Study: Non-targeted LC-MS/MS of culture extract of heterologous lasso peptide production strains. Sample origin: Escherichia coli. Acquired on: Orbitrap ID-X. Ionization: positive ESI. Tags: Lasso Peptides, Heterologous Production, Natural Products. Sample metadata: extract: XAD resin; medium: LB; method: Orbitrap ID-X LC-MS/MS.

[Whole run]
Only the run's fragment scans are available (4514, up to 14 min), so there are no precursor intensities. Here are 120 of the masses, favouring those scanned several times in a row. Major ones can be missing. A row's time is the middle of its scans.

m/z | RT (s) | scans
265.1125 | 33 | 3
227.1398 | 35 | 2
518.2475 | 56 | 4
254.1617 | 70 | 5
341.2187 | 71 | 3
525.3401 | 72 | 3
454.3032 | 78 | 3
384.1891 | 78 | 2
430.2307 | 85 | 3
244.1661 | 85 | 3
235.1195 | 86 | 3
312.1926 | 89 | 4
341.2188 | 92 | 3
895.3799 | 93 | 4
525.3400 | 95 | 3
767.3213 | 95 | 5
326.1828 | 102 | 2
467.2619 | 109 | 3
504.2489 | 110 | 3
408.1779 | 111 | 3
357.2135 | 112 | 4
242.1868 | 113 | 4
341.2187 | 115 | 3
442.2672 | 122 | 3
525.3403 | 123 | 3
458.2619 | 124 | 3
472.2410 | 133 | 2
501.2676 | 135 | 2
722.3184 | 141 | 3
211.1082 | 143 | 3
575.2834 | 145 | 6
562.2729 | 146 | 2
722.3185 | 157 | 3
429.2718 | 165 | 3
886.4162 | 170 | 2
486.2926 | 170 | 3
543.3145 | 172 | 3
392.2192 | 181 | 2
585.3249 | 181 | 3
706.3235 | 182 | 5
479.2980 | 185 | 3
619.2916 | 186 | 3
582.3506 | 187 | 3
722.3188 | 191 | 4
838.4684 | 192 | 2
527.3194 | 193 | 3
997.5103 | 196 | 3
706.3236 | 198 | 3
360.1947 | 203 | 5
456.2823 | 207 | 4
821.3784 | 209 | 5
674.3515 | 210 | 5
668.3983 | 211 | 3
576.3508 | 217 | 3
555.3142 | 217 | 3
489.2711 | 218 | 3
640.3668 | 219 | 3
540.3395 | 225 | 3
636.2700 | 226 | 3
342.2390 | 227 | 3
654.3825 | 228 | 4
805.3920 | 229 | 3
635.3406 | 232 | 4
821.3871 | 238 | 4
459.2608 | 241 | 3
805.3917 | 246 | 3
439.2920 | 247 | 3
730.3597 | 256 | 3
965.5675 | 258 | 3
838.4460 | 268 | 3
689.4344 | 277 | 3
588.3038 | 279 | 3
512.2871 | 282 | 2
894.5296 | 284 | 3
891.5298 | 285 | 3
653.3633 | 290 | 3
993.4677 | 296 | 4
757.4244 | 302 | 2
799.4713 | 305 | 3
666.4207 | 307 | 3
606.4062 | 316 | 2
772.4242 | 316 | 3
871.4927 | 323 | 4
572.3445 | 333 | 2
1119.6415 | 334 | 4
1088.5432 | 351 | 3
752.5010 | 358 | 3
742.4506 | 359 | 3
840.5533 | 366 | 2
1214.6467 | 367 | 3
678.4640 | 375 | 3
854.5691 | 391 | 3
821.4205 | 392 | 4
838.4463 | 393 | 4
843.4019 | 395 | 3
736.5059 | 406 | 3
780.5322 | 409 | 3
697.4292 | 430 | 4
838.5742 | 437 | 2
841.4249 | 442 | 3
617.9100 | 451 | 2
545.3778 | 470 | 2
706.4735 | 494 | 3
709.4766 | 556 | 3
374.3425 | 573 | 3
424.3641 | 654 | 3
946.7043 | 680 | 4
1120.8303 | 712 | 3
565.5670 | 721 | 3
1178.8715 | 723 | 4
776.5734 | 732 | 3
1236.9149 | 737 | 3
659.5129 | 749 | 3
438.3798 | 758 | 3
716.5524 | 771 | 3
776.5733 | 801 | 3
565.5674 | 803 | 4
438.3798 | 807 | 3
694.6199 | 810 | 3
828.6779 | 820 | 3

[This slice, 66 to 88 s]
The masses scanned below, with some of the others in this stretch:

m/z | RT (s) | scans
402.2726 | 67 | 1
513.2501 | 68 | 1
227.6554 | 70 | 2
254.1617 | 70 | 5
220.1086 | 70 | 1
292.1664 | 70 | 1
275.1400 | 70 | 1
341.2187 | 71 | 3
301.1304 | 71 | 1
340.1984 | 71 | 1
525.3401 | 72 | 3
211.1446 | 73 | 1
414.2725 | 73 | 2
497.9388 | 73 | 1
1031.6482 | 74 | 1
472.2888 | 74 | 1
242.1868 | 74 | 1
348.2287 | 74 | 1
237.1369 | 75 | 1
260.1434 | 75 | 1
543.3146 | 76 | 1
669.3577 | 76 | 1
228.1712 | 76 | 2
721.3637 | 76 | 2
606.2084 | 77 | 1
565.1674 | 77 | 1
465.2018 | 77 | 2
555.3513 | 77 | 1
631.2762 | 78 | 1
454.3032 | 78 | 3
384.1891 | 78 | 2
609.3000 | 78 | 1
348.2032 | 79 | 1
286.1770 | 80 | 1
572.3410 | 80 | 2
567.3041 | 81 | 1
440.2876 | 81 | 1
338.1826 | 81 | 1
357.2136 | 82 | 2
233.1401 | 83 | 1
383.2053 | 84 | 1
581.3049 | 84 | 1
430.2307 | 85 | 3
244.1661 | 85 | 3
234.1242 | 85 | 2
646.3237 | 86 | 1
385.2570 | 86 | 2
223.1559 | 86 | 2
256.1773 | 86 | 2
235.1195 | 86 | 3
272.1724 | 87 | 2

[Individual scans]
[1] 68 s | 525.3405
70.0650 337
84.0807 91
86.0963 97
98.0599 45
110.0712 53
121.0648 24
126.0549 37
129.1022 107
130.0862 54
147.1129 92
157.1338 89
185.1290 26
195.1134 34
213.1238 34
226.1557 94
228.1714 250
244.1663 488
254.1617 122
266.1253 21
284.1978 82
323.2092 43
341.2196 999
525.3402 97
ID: C25H45N6O6+; most likely C25H44N6O6 as [M+H]+. No structure assigned. Class: Polypeptides.
Peak formulas, by exact mass:
70.0650 C4H8N+
84.0807 C5H10N+
86.0963 C5H12N+
98.0599 C5H8NO+
110.0712 C5H8N3+
129.1022 C6H13N2O+
130.0862 C6H12NO2+
147.1129 C6H15N2O2+
157.1338 C8H17N2O+
226.1557 C11H20N3O2+
228.1714 C11H22N3O2+
244.1663 C11H22N3O3+
254.1617 C11H20N5O2+
284.1978 C14H26N3O3+
341.2196 C16H29N4O4+
525.3402 precursor
Chance of each structure for C25H44N6O6 [M+H]+:
CCC(C)C(NC(=O)C(C)N)C(=O)N1CCCC1C(=O)N1CCCC1C(=O)NC(CCCCN)C(=O)O (in silico): 15%
CC(C)CC(NC(=O)C(C)N)C(=O)N1CCCC1C(=O)N1CCCC1C(=O)NC(CCCCN)C(=O)O (in silico): 9%
something else: 76%

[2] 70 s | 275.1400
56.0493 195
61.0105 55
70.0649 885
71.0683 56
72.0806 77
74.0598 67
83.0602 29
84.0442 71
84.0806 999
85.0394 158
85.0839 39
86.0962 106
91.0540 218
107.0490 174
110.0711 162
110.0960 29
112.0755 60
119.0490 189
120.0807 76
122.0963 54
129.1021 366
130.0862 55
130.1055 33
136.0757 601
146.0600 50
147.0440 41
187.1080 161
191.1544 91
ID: Best ion formula, uncertain: C15H19N2O3+.
Peak formulas, by exact mass:
56.0493 C3H6N+
70.0649 C4H8N+
72.0806 C4H10N+
74.0598 C3H8NO+
84.0442 C4H6NO+
84.0806 C5H10N+
85.0394 C3H5N2O+
86.0962 C5H12N+
91.0540 C7H7+
107.0490 C7H7O+
112.0755 C6H10NO+
119.0490 C8H7O+
120.0807 C8H10N+
122.0963 C8H12N+
129.1021 C6H13N2O+
130.0862 C6H12NO2+
136.0757 C8H10NO+
146.0600 C9H8NO+
147.0440 C9H7O2+
187.1080 C8H15N2O3+
191.1544 C12H19N2+

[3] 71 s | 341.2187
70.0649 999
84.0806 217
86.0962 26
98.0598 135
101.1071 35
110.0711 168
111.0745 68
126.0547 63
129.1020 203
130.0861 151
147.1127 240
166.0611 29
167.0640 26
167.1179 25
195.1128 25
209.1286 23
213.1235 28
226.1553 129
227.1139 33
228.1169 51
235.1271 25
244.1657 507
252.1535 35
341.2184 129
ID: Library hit: prolylprolyllysine; C16H28N4O4; [M+H]+; NCCCCC(NC(=O)C1CCCN1C(=O)C1CCCN1)C(=O)O. (Organic Polymers > Polypeptides).
Peak formulas, by exact mass:
70.0649 C4H8N+ pyrrolinium (proline/pyrrolidine immonium)
84.0806 C5H10N+
98.0598 C5H8NO+ (*C(=O)C1CCCN1)
101.1071 C5H13N2+
110.0711 C5H8N3+
126.0547 C6H8NO2+
129.1020 C6H13N2O+
130.0861 C6H12NO2+ (*C(CCCCN)C(=O)O)
147.1127 C6H15N2O2+ (*NC(CCCCN)C(=O)O)
167.1179 C9H15N2O+ (*C1CCCN1C(=O)C1CCCN1)
195.1128 C10H15N2O2+ (*C(=O)C1CCCN1C(=O)C1CCCN1)
209.1286 C11H17N2O2+
213.1235 C10H17N2O3+
226.1553 C11H20N3O2+
244.1657 C11H22N3O3+ (*N1CCCC1C(=O)NC(CCCCN)C(=O)O)
341.2184 precursor

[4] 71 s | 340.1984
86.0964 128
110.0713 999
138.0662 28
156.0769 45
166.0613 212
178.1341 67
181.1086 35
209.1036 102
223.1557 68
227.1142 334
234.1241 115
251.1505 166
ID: Level 3: related to the [M+H]+ ion of Histidinyl-Isoleucine, CCC(C)C(NC(=O)C(N)Cc1cnc[nH]1)C(=O)O, with +C3H5NO (+71.0371 Da). That gives C15H25N5O4 ([M+H]+). Most simply an alanine-size residue added, position undetermined. The formula is firmer than the structure.
Peak formulas, by exact mass:
86.0964 C5H12N+
110.0713 C5H8N3+
138.0662 C6H8N3O+
156.0769 C6H10N3O2+
166.0613 C7H8N3O2+
178.1341 C10H16N3+
181.1086 C8H13N4O+
209.1036 C9H13N4O2+
223.1557 C11H19N4O+
227.1142 C9H15N4O3+
251.1505 C12H19N4O2+

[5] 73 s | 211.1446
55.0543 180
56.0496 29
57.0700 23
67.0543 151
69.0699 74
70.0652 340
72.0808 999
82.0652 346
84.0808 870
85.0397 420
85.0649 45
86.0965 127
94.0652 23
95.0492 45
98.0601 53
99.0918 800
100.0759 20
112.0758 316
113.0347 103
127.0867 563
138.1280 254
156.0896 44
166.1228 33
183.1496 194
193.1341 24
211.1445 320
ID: Composition C11H19N2O2+; not identified further. Class: Carboxylic acids and derivatives.
Peak formulas, by exact mass:
55.0543 C4H7+
67.0543 C5H7+
69.0699 C5H9+
70.0652 C4H8N+
72.0808 C4H10N+
82.0652 C5H8N+
84.0808 C5H10N+
85.0397 C3H5N2O+
85.0649 C5H9O+
86.0965 C5H12N+
95.0492 C6H7O+
98.0601 C5H8NO+
99.0918 C5H11N2+
112.0758 C6H10NO+
113.0347 C4H5N2O2+
127.0867 C6H11N2O+
138.1280 C9H16N+
183.1496 C10H19N2O+
211.1445 precursor

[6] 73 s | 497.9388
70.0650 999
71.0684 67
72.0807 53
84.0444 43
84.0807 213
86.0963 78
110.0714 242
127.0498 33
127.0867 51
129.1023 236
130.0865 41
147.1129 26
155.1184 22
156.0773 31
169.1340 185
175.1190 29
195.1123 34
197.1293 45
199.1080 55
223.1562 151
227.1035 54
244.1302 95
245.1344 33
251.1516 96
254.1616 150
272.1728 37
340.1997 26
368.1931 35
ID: Fragments with one fitting formula: 169.1340 C9H17N2O+, 129.1023 C6H13N2O+, 127.0867 C6H11N2O+, 110.0714 C5H8N3+, 86.0963 C5H12N+, 84.0807 C5H10N+, 72.0807 C4H10N+, 70.0650 C4H8N+.

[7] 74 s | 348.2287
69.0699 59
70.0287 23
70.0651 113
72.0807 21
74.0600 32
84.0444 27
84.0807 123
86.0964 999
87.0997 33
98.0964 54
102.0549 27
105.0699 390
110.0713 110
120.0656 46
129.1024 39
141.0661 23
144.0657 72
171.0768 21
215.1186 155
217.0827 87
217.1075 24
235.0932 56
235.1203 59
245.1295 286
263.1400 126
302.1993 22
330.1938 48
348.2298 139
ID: Formula candidates: C19H30N3O3+ 0.63. If right, neutral C19H29N3O3, [M+H]+. Assuming C19H30N3O3+: assigned ions: 263.1400 C14H19N2O3+, 245.1295 C14H17N2O2+, 215.1186 C13H15N2O+, 144.0657 C6H10NO3+, 120.0656 C4H10NO3+, 110.0713 C5H8N3+, 105.0699 C8H9+, 98.0964 C6H12N+, 86.0964 C5H12N+, 84.0807 C5H10N+, 70.0651 C4H8N+, 69.0699 C5H9+.

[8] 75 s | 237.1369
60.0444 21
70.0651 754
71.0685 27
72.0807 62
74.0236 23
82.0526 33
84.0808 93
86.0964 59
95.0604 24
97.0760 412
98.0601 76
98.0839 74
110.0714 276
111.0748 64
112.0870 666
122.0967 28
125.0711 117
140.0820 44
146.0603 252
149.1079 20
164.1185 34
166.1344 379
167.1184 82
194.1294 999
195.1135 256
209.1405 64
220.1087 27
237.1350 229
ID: C11H17N4O2+; most likely C11H16N4O2 as [M+H]+. No structure assigned.
Peak formulas, by exact mass:
70.0651 C4H8N+
72.0807 C4H10N+
84.0808 C5H10N+
86.0964 C5H12N+
97.0760 C5H9N2+
98.0601 C5H8NO+
110.0714 C5H8N3+
112.0870 C5H10N3+
125.0711 C6H9N2O+
140.0820 C6H10N3O+
146.0603 C9H8NO+
166.1344 C9H16N3+
167.1184 C9H15N2O+
194.1294 C10H16N3O+
195.1135 C10H15N2O2+
209.1405 C10H17N4O+
237.1350 precursor

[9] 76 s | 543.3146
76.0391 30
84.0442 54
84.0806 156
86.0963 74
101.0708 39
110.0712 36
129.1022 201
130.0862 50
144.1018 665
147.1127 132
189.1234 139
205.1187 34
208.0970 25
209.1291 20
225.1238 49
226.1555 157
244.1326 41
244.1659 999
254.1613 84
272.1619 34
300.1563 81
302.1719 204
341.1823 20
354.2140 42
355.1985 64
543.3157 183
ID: C24H43N6O8+; most likely C24H42N6O8 as [M+H]+. No structure assigned.
Peak formulas, by exact mass:
84.0442 C4H6NO+
84.0806 C5H10N+
86.0963 C5H12N+
129.1022 C6H13N2O+
130.0862 C6H12NO2+
144.1018 C7H14NO2+
147.1127 C6H15N2O2+
189.1234 C8H17N2O3+
225.1238 C11H17N2O3+
226.1555 C11H20N3O2+
244.1326 C15H18NO2+
244.1659 C11H22N3O3+
254.1613 C11H20N5O2+
300.1563 C13H22N3O5+
302.1719 C13H24N3O5+
355.1985 C16H27N4O5+
543.3157 precursor

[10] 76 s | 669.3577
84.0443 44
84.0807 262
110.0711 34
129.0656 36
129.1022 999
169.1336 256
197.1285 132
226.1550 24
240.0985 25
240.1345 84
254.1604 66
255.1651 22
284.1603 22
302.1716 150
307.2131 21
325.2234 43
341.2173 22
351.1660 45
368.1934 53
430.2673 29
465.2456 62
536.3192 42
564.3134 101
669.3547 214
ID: C29H49N8O10+; most likely C29H48N8O10 as [M+H]+. No structure assigned. Class: Polypeptides.
Peak formulas, by exact mass:
84.0443 C4H6NO+
84.0807 C5H10N+
129.1022 C6H13N2O+
169.1336 C9H17N2O+
197.1285 C10H17N2O2+
240.1345 C11H18N3O3+
564.3134 C26H42N7O7+
669.3547 precursor
Chance of each structure for C29H48N8O10 [M+H]+:
CC(C)C(NC(=O)C1CCCN1C(=O)C(CCCCN)NC(=O)C(CCC(N)=O)NC(=O)C1CCC(=O)N1)C(=O)NC(CO)C(=O)O (in silico): 16%
something else: 84%

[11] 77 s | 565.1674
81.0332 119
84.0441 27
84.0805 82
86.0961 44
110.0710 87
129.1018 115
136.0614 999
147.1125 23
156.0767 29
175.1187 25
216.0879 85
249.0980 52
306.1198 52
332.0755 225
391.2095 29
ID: C20H26N10O8P+; most likely C20H25N10O8P as [M+H]+. No structure assigned. Class: Purine nucleotides.
Peak formulas, by exact mass:
81.0332 C5H5O+
84.0805 C5H10N+
86.0961 C5H12N+
110.0710 C5H8N3+
129.1018 C6H13N2O+
Chance of each structure for C20H25N10O8P [M+H]+:
dApdA, Nc1ncnc2c1ncn2C1CC(O)C(COP(=O)(O)OC2CC(n3cnc4c(N)ncnc43)OC2CO)O1: 26%
Nc1ncnc2c1ncn2C1CC(O)C(COP(=O)(O)OCC2OC(n3cnc4c(N)ncnc43)CC2O)O1: 19%
something else: 55%

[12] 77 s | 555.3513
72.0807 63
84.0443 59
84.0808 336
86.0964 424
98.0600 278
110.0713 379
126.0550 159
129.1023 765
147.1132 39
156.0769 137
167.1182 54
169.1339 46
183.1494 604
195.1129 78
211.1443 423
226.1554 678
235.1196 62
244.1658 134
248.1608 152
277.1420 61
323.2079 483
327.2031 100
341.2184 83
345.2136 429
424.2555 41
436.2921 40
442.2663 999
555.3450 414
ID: C26H47N6O7+; most likely C26H46N6O7 as [M+H]+. No structure assigned. Class: Polypeptides.
Peak formulas, by exact mass:
72.0807 C4H10N+
84.0443 C4H6NO+
84.0808 C5H10N+
86.0964 C5H12N+
98.0600 C5H8NO+
110.0713 C5H8N3+
126.0550 C6H8NO2+
129.1023 C6H13N2O+
156.0769 C6H10N3O2+
167.1182 C9H15N2O+
169.1339 C9H17N2O+
183.1494 C10H19N2O+
195.1129 C10H15N2O2+
211.1443 C11H19N2O2+
226.1554 C11H20N3O2+
235.1196 C11H15N4O2+
244.1658 C11H22N3O3+
248.1608 C10H22N3O4+
327.2031 C15H27N4O4+
341.2184 C16H29N4O4+
345.2136 C15H29N4O5+
424.2555 C20H34N5O5+
436.2921 C22H38N5O4+
442.2663 C20H36N5O6+
555.3450 precursor

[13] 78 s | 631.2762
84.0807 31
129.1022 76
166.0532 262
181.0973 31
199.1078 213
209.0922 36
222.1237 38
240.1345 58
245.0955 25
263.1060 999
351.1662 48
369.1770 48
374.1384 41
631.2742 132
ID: C26H43N6O10S+; most likely C26H42N6O10S as [M+H]+. No structure assigned.
Peak formulas, by exact mass:
129.1022 C6H13N2O+
166.0532 C5H12NO3S+
199.1078 C9H15N2O3+
240.1345 C11H18N3O3+
631.2742 precursor
Chance of each structure for C26H42N6O10S [M+H]+:
CS(=O)CCC(NC(=O)C1CCCN1C(=O)C(CCC(=O)O)NC(=O)C(CCCCN)NC(=O)C1CCC(=O)N1)C(=O)O (in silico): 21%
something else: 79%

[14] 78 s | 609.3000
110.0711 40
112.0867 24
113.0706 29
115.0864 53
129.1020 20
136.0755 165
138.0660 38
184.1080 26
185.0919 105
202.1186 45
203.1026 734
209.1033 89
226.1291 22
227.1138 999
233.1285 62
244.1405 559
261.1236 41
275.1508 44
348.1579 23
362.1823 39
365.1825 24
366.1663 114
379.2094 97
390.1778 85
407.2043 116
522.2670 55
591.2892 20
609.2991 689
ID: C26H41N8O9+; most likely C26H40N8O9 as [M+H]+. No structure assigned. Class: Polypeptides.
Peak formulas, by exact mass:
110.0711 C5H8N3+
115.0864 C5H11N2O+
136.0755 C8H10NO+
185.0919 C8H13N2O3+
202.1186 C8H16N3O3+
203.1026 C8H15N2O4+
209.1033 C9H13N4O2+
227.1138 C9H15N4O3+
233.1285 C13H17N2O2+
244.1405 C9H18N5O3+
261.1236 C14H17N2O3+
275.1508 C14H19N4O2+
366.1663 C17H24N3O6+
522.2670 C23H36N7O7+
609.2991 precursor
Chance of each structure for C26H40N8O9 [M+H]+:
N=C(N)NCCCC(NC(=O)C(N)CO)C(=O)NC(Cc1ccc(O)cc1)C(=O)N1CCCC1C(=O)NC(CO)C(=O)O (in silico): 14%
something else: 86%

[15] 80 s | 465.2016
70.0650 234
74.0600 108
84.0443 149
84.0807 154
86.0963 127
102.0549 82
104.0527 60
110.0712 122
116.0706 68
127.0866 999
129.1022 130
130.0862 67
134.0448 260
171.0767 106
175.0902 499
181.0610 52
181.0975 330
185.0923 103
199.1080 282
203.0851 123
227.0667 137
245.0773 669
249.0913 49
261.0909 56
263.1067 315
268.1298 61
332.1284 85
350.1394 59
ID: C18H33N4O8S+; most likely C18H32N4O8S as [M+H]+. No structure assigned. Class: Polypeptides. A better scan would help confirm this.
Peak formulas, by exact mass:
70.0650 C4H8N+
74.0600 C3H8NO+
84.0443 C4H6NO+
84.0807 C5H10N+
86.0963 C5H12N+
102.0549 C4H8NO2+
104.0527 C4H10NS+
110.0712 C5H8N3+
116.0706 C5H10NO2+
127.0866 C6H11N2O+
129.1022 C6H13N2O+
130.0862 C6H12NO2+
134.0448 C4H8NO4+
171.0767 C7H11N2O3+
175.0902 C7H15N2OS+
181.0610 C8H9N2O3+
181.0975 C9H13N2O2+
185.0923 C8H13N2O3+
199.1080 C9H15N2O3+
227.0667 C9H11N2O5+
245.0773 C9H13N2O6+
261.0909 C10H17N2O4S+
263.1067 C10H19N2O4S+
268.1298 C12H18N3O4+
332.1284 C13H22N3O5S+
350.1394 C13H24N3O6S+

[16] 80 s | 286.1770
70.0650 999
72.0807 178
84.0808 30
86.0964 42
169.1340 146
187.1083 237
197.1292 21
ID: C13H24N3O4+; most likely C13H23N3O4 as [M+H]+. No structure assigned.
Peak formulas, by exact mass:
70.0650 C4H8N+
72.0807 C4H10N+
86.0964 C5H12N+
169.1340 C9H17N2O+
187.1083 C8H15N2O3+

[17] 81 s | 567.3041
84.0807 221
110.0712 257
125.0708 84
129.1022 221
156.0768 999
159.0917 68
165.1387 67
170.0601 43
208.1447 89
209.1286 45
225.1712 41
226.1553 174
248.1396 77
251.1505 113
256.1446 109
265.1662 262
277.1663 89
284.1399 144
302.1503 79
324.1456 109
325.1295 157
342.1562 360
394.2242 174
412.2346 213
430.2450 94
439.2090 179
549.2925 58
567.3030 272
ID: C28H39N8O5+; most likely C28H38N8O5 as [M+H]+. No structure assigned. Class: Polypeptides.
Peak formulas, by exact mass:
84.0807 C5H10N+
110.0712 C5H8N3+
125.0708 C6H9N2O+
129.1022 C6H13N2O+
156.0768 C6H10N3O2+
159.0917 C10H11N2+
165.1387 C10H17N2+
170.0601 C11H8NO+
208.1447 C11H18N3O+
209.1286 C11H17N2O2+
225.1712 C11H21N4O+
226.1553 C11H20N3O2+
248.1396 C13H18N3O2+
251.1505 C12H19N4O2+
256.1446 C15H18N3O+
265.1662 C13H21N4O2+
277.1663 C14H21N4O2+
284.1399 C16H18N3O2+
302.1503 C16H20N3O3+
324.1456 C17H18N5O2+
325.1295 C17H17N4O3+
342.1562 C17H20N5O3+
394.2242 C22H28N5O2+
412.2346 C22H30N5O3+
430.2450 C22H32N5O4+
439.2090 C22H27N6O4+
549.2925 C28H37N8O4+
567.3030 precursor
Chance of each structure for C28H38N8O5 [M+H]+:
NCCCCC(N)C(=O)N1CCCC1C(=O)NC(Cc1c[nH]c2ccccc12)C(=O)NC(Cc1cnc[nH]1)C(=O)O (in silico): 10%
something else: 90%

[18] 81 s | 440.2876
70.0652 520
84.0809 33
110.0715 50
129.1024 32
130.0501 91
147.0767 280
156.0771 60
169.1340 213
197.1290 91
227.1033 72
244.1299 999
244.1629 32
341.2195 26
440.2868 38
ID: Best ion formula, uncertain: C21H38N5O5+.
Peak formulas, by exact mass:
70.0652 C4H8N+
110.0715 C5H8N3+
130.0501 C5H8NO3+
147.0767 C5H11N2O3+
156.0771 C6H10N3O2+
169.1340 C9H17N2O+
197.1290 C10H17N2O2+
227.1033 C10H15N2O4+
244.1299 C10H18N3O4+
440.2868 precursor
Chance of each structure for C21H37N5O5 [M+H]+:
CC(C)C(N)C(=O)N1CCCC1C(=O)NC(CCCCN)C(=O)N1CCCC1C(=O)O (in silico): 5%
CC(C)C(N)C(=O)N1CCCC1C(=O)N1CCCC1C(=O)NC(CCCCN)C(=O)O (in silico): 4%
CC(C)C(NC(=O)C1CCCN1)C(=O)N1CCCC1C(=O)NC(CCCCN)C(=O)O (in silico): 3%
something else: 88%

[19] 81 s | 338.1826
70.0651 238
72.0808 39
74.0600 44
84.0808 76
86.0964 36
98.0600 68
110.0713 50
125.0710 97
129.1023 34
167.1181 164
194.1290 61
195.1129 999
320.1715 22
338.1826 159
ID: Composition C15H24N5O4+; not identified further. Class: Carboxylic acids and derivatives.
Peak formulas, by exact mass:
70.0651 C4H8N+
74.0600 C3H8NO+
84.0808 C5H10N+
98.0600 C5H8NO+
110.0713 C5H8N3+
125.0710 C6H9N2O+
167.1181 C9H15N2O+
194.1290 C10H16N3O+
195.1129 C10H15N2O2+
338.1826 precursor

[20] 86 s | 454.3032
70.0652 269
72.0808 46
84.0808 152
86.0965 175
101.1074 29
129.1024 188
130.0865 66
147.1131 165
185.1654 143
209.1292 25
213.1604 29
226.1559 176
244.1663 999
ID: Composition C22H40N5O5+; not identified further. Class: Polypeptides.
Peak formulas, by exact mass:
70.0652 C4H8N+
72.0808 C4H10N+
84.0808 C5H10N+
86.0965 C5H12N+
129.1024 C6H13N2O+
130.0865 C6H12NO2+
147.1131 C6H15N2O2+
185.1654 C10H21N2O+
226.1559 C11H20N3O2+
244.1663 C11H22N3O3+

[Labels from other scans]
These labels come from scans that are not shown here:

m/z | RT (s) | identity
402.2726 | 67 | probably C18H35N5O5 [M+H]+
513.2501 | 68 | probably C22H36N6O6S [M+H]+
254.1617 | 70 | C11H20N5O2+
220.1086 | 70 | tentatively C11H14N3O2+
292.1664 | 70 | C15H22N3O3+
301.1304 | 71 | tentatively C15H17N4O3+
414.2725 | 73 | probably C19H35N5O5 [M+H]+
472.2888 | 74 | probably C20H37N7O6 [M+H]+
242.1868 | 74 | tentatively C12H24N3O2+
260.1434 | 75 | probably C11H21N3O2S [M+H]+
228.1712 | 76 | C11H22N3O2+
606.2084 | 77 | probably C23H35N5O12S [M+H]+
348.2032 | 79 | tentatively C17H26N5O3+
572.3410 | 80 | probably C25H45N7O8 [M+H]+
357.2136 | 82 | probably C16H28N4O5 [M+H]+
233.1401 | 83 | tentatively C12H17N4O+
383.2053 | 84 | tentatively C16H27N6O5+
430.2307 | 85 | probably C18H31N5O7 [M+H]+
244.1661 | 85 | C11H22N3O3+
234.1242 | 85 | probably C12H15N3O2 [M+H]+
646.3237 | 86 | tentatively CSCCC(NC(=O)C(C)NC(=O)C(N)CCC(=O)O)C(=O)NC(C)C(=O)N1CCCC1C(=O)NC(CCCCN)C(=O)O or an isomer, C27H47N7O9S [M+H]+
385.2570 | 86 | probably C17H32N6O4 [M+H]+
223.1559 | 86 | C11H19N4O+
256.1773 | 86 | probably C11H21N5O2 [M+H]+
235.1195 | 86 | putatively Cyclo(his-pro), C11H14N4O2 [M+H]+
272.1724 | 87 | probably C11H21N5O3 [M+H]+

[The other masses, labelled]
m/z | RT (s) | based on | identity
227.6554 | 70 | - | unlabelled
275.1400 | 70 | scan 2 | tentatively C15H19N2O3+
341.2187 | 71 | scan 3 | putatively prolylprolyllysine, C16H28N4O4 [M+H]+
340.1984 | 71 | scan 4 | probably C15H25N5O4 [M+H]+
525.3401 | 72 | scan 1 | probably C25H44N6O6 [M+H]+
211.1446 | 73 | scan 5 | C11H19N2O2+
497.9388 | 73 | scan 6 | unlabelled
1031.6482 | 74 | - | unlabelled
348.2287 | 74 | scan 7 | unlabelled
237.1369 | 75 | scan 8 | probably C11H16N4O2 [M+H]+
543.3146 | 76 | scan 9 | probably C24H42N6O8 [M+H]+
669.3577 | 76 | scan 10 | probably C29H48N8O10 [M+H]+
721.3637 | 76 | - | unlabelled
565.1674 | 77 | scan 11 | probably C20H25N10O8P [M+H]+
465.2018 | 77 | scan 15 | probably C18H32N4O8S [M+H]+
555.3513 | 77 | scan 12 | probably C26H46N6O7 [M+H]+
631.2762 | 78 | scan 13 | probably C26H42N6O10S [M+H]+
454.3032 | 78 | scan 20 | C22H40N5O5+
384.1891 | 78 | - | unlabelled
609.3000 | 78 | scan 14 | probably C26H40N8O9 [M+H]+
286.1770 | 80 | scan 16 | probably C13H23N3O4 [M+H]+
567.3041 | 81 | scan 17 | probably C28H38N8O5 [M+H]+
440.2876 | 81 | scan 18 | tentatively C21H38N5O5+
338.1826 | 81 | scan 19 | C15H24N5O4+
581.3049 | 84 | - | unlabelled